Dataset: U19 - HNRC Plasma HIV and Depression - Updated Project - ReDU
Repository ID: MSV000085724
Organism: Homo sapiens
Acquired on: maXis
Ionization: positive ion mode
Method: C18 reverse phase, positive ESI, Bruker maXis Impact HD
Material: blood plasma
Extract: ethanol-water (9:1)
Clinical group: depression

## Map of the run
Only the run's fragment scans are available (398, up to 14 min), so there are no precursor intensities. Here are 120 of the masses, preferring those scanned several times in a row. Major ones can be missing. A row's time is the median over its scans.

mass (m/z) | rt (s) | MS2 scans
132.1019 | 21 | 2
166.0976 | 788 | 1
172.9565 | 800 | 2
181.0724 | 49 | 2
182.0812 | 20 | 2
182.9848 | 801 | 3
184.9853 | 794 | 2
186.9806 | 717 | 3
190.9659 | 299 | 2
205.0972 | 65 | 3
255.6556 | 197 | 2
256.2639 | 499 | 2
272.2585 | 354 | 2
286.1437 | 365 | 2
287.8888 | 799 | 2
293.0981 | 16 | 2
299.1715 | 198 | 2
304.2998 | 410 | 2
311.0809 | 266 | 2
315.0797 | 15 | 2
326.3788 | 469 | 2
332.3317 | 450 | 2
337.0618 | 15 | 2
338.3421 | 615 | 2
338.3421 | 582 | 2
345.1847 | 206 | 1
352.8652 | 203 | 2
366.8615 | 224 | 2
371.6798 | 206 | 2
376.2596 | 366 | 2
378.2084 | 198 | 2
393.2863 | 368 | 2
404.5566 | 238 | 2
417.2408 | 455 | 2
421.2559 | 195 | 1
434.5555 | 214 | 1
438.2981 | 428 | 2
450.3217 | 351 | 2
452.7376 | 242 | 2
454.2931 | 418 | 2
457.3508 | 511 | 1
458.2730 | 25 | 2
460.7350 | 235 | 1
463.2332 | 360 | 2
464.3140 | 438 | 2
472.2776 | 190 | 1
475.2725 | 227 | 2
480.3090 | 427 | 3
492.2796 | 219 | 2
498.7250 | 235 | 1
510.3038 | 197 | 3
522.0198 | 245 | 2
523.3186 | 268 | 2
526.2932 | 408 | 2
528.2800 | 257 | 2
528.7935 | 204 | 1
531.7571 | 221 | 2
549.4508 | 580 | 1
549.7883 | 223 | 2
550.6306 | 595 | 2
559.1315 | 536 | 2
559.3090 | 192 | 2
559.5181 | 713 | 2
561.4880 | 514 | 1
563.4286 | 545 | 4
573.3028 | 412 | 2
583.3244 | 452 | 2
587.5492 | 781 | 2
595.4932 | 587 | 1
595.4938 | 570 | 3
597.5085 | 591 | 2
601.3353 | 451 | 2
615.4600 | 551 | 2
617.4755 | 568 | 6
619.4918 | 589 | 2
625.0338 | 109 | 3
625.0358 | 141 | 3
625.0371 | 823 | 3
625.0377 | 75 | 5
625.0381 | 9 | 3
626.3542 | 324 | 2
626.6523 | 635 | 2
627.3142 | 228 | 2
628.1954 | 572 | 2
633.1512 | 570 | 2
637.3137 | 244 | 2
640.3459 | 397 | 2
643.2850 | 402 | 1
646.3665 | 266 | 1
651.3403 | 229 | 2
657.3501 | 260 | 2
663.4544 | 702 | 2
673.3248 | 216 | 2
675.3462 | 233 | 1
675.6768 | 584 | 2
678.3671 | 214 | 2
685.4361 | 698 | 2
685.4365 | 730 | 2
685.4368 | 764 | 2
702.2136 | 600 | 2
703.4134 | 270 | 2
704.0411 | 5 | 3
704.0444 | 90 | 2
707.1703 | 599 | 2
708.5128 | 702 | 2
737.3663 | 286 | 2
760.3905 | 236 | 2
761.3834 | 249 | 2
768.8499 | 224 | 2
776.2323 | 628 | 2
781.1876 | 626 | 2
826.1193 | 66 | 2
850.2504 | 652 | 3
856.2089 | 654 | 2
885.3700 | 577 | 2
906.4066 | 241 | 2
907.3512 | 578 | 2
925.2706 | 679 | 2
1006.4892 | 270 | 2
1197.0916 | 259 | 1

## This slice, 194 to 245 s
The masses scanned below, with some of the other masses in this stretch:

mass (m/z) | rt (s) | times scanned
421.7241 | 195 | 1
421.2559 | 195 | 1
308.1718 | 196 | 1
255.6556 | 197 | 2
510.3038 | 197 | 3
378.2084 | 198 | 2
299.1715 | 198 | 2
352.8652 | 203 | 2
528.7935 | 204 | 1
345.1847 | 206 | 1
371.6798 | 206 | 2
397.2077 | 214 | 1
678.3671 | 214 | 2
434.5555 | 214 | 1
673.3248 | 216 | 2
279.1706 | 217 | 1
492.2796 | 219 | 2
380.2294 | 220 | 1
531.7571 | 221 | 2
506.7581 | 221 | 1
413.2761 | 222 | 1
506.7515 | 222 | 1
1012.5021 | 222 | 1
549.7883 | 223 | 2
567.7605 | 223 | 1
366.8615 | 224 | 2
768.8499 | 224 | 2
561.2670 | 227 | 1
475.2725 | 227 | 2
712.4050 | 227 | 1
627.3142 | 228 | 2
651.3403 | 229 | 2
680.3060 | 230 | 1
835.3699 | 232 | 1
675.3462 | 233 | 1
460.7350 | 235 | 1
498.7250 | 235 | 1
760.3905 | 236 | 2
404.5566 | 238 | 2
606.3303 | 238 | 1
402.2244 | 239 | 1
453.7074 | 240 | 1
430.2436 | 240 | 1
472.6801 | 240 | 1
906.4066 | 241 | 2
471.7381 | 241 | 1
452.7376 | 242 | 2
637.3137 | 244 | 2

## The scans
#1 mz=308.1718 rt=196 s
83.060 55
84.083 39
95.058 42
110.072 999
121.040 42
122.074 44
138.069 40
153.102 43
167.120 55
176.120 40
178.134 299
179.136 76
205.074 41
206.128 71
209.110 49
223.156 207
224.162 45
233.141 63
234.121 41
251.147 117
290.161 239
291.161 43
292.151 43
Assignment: Ion C14H22N5O3+, likely [M+H]+ of C14H21N5O3; structure open. Estimated probability 0.93.
Structure candidates for C14H21N5O3 [M+H]+, most likely first:
  CC(C)CC1NC(=O)CNC(=O)C(Cc2cnc[nH]2)NC1=O (in silico): 0.11
  CC(C)CC1NC(=O)C(Cc2cnc[nH]2)NC(=O)CNC1=O (in silico): 0.09
  none of these: 0.80
Peaks:
  83.060 C4H7N2+
  110.072 C5H8N3+
  121.040 C6H5N2O+
  153.102 C8H13N2O+
  178.134 C10H16N3+
  206.128 C11H16N3O+
  223.156 C11H19N4O+ (C3H3NO2 lost)
  290.161 C14H20N5O2+ (H2O lost)

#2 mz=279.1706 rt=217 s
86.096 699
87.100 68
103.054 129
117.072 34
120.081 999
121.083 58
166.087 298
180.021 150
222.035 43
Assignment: Neutral formula C15H22N2O3 ([M+H]+); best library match H-Leu-Phe-OH, SMILES CC(C)CC(N)C(=O)NC(Cc1ccccc1)C(=O)O. Regioisomers cannot be ruled out by MS2.
Peaks:
  86.096 C5H12N+
  103.054 C8H7+
  120.081 C8H10N+
  166.087 C9H12NO2+

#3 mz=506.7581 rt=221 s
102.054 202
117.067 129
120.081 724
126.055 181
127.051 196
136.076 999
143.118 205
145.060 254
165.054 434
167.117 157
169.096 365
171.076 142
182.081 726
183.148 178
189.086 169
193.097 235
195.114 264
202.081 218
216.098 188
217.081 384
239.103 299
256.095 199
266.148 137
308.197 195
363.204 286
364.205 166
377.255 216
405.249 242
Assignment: Small ions: 171.076 C7H11N2O3+, 143.118 C7H15N2O+, 136.076 C8H10NO+, 126.055 C6H8NO2+, 120.081 C8H10N+. Commonly read as 136.076 (tyrosine immonium), 120.081 (phenylalanine immonium), though other structures fit. No formula scored well. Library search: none.

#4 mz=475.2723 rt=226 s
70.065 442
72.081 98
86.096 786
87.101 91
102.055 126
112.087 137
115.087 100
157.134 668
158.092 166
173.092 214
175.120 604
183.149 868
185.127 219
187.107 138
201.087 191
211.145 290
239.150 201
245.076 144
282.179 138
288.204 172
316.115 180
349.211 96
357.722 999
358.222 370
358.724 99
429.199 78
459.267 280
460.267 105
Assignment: Small ions: 173.092 C7H13N2O3+, 158.092 C6H12N3O2+, 157.134 C8H17N2O+, 112.087 C5H10N3+, 102.055 C4H8NO2+, 86.096 C5H12N+, 72.081 C4H10N+, 70.065 C4H8N+. Commonly read as 86.096 (leucine or isoleucine immonium), 70.065 (proline immonium), though other structures fit. No formula scored well. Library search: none.

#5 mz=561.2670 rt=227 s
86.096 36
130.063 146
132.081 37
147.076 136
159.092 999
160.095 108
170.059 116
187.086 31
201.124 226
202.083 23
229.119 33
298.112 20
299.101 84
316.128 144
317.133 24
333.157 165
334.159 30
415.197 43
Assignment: Ion C26H37N6O8+, likely [M+H]+ of C26H36N6O8; structure open. Estimated probability 0.99.
Structure candidates for C26H36N6O8 [M+H]+, most likely first:
  CCC(C)C(NC(=O)C(N)CC(=O)O)C(=O)NC(Cc1c[nH]c2ccccc12)C(=O)NC(CCC(N)=O)C(=O)O (in silico): 0.11
  CC(C)CC(NC(=O)C(N)CC(=O)O)C(=O)NC(Cc1c[nH]c2ccccc12)C(=O)NC(CCC(N)=O)C(=O)O (in silico): 0.07
  none of these: 0.82
Peaks:
  147.076 C5H11N2O3+
  159.092 C10H11N2+
  170.059 C11H8NO+
  201.124 C9H17N2O3+
  316.128 C16H18N3O4+
  415.197 C21H27N4O5+

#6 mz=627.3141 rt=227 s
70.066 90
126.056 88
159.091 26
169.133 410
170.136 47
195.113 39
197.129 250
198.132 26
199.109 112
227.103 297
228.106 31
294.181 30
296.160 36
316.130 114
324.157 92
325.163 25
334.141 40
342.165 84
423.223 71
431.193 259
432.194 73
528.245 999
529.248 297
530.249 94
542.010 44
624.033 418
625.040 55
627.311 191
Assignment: Ion C31H43N6O8+, likely [M+H]+ of C31H42N6O8; structure open. Estimated probability 0.98.
Structure candidates for C31H42N6O8 [M+H]+, most likely first:
  CC(C)C(N)C(=O)N1CCCC1C(=O)N1CCCC1C(=O)NC(CCC(=O)O)C(=O)NC(Cc1c[nH]c2ccccc12)C(=O)O (in silico): 0.23
  none of these: 0.77
Peaks:
  70.066 C4H8N+
  126.056 C6H8NO2+
  169.133 C9H17N2O+
  197.129 C10H17N2O2+
  199.109 C9H15N2O3+
  316.130 C18H20O5+•
  342.165 C15H24N3O6+
  423.223 C20H31N4O6+
  528.245 C26H34N5O7+ (C5H9NO lost)
  627.311 precursor

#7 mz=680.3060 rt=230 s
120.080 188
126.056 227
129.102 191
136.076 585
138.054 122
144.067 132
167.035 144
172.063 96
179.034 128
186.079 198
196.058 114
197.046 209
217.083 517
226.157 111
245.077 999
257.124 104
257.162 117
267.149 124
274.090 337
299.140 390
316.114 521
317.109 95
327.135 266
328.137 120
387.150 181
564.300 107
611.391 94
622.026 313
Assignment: Small ions: 136.076 C8H10NO+, 129.102 C6H13N2O+, 120.080 C8H10N+. Commonly read as 136.076 (tyrosine immonium), 120.080 (phenylalanine immonium), though other structures fit. No formula scored well. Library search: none.

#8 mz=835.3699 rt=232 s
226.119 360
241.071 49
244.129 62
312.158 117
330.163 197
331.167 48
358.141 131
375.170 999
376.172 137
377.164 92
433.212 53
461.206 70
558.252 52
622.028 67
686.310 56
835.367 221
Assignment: Ion formula probably C34H59N8O12S2+. Estimated probability 0.57.
Peaks:
  226.119 C10H16N3O3+
  244.129 C10H18N3O4+
  686.310 C27H52N5O11S2+
  835.367 precursor

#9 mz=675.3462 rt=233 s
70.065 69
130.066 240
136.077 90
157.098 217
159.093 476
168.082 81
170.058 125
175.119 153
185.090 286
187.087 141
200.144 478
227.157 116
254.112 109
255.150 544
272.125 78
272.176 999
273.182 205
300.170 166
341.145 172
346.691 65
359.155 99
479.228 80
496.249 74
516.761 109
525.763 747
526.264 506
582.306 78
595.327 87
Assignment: Small ions: 130.066 C9H8N+, 70.065 C4H8N+. Commonly read as 130.066 (indole methylene), though other structures fit. No formula scored well. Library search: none.

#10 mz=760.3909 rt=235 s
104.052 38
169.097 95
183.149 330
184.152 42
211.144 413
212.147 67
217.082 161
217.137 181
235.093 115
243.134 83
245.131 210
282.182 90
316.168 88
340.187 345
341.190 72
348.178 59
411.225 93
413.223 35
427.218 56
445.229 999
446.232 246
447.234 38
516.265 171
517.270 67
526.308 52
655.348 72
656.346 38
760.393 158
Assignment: Ion C33H58N7O11S+, likely [M+H]+ of C33H57N7O11S; structure open. Estimated probability 0.75.
Peaks:
  169.097 C8H13N2O2+
  183.149 C10H19N2O+
  211.144 C11H19N2O2+
  217.137 C10H21N2OS+
  243.134 C11H19N2O4+
  282.182 C14H24N3O3+
  445.229 C19H33N4O8+
  526.308 C21H44N5O10+
  655.348 C30H51N6O8S+
  760.393 precursor

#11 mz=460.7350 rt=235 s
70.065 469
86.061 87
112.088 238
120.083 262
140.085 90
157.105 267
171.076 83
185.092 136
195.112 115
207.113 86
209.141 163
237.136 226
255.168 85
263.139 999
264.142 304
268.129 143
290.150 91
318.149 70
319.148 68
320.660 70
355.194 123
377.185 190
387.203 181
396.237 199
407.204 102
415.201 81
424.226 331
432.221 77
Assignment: Small ions: 171.076 C7H11N2O3+, 70.065 C4H8N+. Commonly read as 70.065 (proline immonium), though other structures fit. No formula scored well. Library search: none.

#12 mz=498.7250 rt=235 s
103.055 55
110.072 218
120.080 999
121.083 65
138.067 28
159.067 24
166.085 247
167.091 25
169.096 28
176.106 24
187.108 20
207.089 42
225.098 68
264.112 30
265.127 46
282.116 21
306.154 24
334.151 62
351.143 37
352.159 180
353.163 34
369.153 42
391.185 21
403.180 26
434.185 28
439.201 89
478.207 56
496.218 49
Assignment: Small ions: 120.080 C8H10N+, 110.072 C5H8N3+. Commonly read as 120.080 (phenylalanine immonium), 110.072 (histidine immonium), though other structures fit. No formula scored well. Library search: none.

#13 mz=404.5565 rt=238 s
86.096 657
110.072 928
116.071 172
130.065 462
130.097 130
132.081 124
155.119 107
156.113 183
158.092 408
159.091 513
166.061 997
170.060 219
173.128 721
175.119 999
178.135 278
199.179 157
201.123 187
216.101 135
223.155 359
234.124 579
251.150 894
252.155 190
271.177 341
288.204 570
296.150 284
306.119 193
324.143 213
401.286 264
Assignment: Small ions: 173.128 C8H17N2O2+, 158.092 C6H12N3O2+, 156.113 C7H14N3O+, 132.081 C9H10N+, 130.065 C9H8N+, 116.071 C5H10NO2+, 110.072 C5H8N3+, 86.096 C5H12N+. Commonly read as 130.065 (indole methylene), 110.072 (histidine immonium), 86.096 (leucine or isoleucine immonium), though other structures fit. No formula scored well. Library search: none.

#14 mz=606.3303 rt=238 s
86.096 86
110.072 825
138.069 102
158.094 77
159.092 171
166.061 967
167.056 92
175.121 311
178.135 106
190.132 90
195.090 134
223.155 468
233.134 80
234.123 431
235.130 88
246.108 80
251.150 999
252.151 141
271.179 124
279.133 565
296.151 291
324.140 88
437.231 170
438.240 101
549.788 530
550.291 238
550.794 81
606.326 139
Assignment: Small ions: 167.056 C6H7N4O2+, 166.061 C7H8N3O2+, 159.092 C10H11N2+, 110.072 C5H8N3+, 86.096 C5H12N+. Commonly read as 159.092 (tryptophan immonium), 110.072 (histidine immonium), though other structures fit. No formula scored well. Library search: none.

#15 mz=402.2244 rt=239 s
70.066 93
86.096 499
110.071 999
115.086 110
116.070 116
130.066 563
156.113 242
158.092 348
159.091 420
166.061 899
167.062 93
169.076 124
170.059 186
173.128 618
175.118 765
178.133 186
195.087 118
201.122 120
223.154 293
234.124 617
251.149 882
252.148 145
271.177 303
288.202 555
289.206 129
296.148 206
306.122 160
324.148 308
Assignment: Small ions: 173.128 C8H17N2O2+, 156.113 C7H14N3O+, 116.070 C5H10NO2+, 115.086 C5H11N2O+, 86.096 C5H12N+. Commonly read as 86.096 (leucine or isoleucine immonium), though other structures fit. No formula scored well. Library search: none.

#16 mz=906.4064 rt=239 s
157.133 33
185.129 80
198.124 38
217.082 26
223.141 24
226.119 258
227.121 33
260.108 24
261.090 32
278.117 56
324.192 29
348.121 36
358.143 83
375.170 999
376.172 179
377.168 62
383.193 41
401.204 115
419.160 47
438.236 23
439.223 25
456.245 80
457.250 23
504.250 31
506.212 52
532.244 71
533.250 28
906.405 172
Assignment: [M+H]+ of C37H63N9O13S2; a weak lead is CSCCC(NC(=O)C(CCC(N)=O)NC(=O)C1CCCN1C(=O)C(CCSC)NC(=O)C(CC(=O)O)NC(=O)C(NC(=O)C(CC(C)C)NC(=O)C(C)N)C(C)O)C(=O)O or something close to it. Estimated probability 0.52.
Structure candidates for C37H63N9O13S2 [M+H]+, most likely first:
  CSCCC(NC(=O)C(CCC(N)=O)NC(=O)C1CCCN1C(=O)C(CCSC)NC(=O)C(CC(=O)O)NC(=O)C(NC(=O)C(CC(C)C)NC(=O)C(C)N)C(C)O)C(=O)O: 0.40
  CSCCC(NC(=O)C(CCC(N)=O)NC(=O)C1CCCN1C(=O)C(CCSC)NC(=O)C(CC(=O)O)NC(=O)C(NC(=O)C(C)NC(=O)C(N)CC(C)C)C(C)O)C(=O)O (in silico): 0.03
  none of these: 0.57
Peaks:
  185.129 C9H17N2O2+
  906.405 precursor

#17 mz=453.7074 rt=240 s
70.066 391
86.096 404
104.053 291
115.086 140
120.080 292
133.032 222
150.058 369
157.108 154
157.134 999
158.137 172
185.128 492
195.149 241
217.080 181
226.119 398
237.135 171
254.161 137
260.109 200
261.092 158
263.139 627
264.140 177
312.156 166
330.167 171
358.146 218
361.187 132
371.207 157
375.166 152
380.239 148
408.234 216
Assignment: Small ions: 157.108 C6H13N4O+, 120.080 C8H10N+, 86.096 C5H12N+. Commonly read as 120.080 (phenylalanine immonium), 86.096 (leucine or isoleucine immonium), though other structures fit. No formula scored well. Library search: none.

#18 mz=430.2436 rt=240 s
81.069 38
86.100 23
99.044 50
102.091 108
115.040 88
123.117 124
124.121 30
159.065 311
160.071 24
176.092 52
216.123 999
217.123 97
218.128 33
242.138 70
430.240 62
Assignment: Likely COC(=O)CCC(=O)OCCN1C(C)(C)CC(OC(=O)CCC(=O)OC)CC1(C)C (C21H35NO8, [M+H]+). Estimated probability 0.78.
Structure candidates for C21H35NO8 [M+H]+, most likely first:
  COC(=O)CCC(=O)OCCN1C(C)(C)CC(OC(=O)CCC(=O)OC)CC1(C)C: 0.78
  none of these: 0.22
Peaks:
  99.044 C5H7O2+
  102.091 C5H12NO+
  123.117 C9H15+
  159.065 C7H11O4+
  176.092 C7H14NO4+
  216.123 C10H18NO4+
  242.138 C12H20NO4+
  430.240 precursor

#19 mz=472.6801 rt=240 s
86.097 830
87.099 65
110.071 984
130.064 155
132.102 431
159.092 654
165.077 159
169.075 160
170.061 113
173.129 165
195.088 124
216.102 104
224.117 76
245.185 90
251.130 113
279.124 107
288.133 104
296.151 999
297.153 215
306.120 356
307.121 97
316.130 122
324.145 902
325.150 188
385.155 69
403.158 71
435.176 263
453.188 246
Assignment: Small ions: 173.129 C8H17N2O2+, 159.092 C10H11N2+, 132.102 C6H14NO2+, 110.071 C5H8N3+, 86.097 C5H12N+. Commonly read as 159.092 (tryptophan immonium), 110.071 (histidine immonium), 86.097 (leucine or isoleucine immonium), though other structures fit. No formula scored well. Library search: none.

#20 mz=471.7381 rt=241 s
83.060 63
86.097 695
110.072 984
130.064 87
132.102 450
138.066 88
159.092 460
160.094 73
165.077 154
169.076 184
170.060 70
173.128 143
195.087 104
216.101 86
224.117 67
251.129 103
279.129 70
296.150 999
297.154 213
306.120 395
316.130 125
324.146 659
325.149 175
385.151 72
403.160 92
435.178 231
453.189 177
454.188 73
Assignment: Small ions: 169.076 C11H9N2+, 159.092 C10H11N2+, 138.066 C6H8N3O+, 132.102 C6H14NO2+, 110.072 C5H8N3+, 86.097 C5H12N+, 83.060 C4H7N2+. Commonly read as 159.092 (tryptophan immonium), 110.072 (histidine immonium), 86.097 (leucine or isoleucine immonium), though other structures fit. No formula scored well. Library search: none.

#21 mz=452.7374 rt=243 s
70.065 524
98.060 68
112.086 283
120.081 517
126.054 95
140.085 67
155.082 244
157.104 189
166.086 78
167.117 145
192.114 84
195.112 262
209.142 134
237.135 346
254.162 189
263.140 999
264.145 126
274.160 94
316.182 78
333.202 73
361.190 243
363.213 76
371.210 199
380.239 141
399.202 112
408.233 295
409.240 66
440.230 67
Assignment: Small ions: 155.082 C7H11N2O2+, 126.054 C6H8NO2+, 120.081 C8H10N+, 98.060 C5H8NO+, 70.065 C4H8N+. Commonly read as 120.081 (phenylalanine immonium), 70.065 (proline immonium), though other structures fit. No formula scored well. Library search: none.

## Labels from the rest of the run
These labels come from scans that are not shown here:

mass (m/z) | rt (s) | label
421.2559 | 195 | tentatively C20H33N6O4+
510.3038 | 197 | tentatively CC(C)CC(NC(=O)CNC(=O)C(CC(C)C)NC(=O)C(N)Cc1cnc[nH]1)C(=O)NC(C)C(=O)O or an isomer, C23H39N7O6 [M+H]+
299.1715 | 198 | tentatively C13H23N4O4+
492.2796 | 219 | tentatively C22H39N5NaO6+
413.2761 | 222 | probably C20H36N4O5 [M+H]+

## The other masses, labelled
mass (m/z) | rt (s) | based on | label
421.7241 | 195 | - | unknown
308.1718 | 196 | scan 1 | probably C14H21N5O3 [M+H]+
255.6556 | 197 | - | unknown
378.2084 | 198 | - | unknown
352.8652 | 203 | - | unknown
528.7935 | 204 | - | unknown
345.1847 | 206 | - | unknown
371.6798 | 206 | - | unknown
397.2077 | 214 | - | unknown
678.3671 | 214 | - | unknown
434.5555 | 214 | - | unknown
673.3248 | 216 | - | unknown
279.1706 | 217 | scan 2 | putatively H-Leu-Phe-OH or an isomer, C15H22N2O3 [M+H]+
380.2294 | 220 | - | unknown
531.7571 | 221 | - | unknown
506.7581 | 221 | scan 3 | unknown
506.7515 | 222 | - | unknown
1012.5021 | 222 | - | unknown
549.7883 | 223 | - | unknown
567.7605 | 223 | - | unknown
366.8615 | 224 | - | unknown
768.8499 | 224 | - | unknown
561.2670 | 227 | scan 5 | probably C26H36N6O8 [M+H]+
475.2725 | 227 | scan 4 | unknown
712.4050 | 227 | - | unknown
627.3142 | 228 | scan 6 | probably C31H42N6O8 [M+H]+
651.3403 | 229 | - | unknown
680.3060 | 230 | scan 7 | unknown
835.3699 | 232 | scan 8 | tentatively C34H59N8O12S2+
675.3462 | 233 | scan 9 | unknown
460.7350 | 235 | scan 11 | unknown
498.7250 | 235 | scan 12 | unknown
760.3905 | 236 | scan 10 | probably C33H57N7O11S [M+H]+
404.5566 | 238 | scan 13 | unknown
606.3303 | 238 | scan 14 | unknown
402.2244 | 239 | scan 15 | unknown
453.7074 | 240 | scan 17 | unknown
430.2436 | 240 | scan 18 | likely COC(=O)CCC(=O)OCCN1C(C)(C)CC(OC(=O)CCC(=O)OC)CC1(C)C, C21H35NO8 [M+H]+, usually a lab contaminant
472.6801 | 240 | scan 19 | unknown
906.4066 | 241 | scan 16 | tentatively CSCCC(NC(=O)C(CCC(N)=O)NC(=O)C1CCCN1C(=O)C(CCSC)NC(=O)C(CC(=O)O)NC(=O)C(NC(=O)C(CC(C)C)NC(=O)C(C)N)C(C)O)C(=O)O or an isomer, C37H63N9O13S2 [M+H]+
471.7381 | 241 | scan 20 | unknown
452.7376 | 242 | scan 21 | unknown
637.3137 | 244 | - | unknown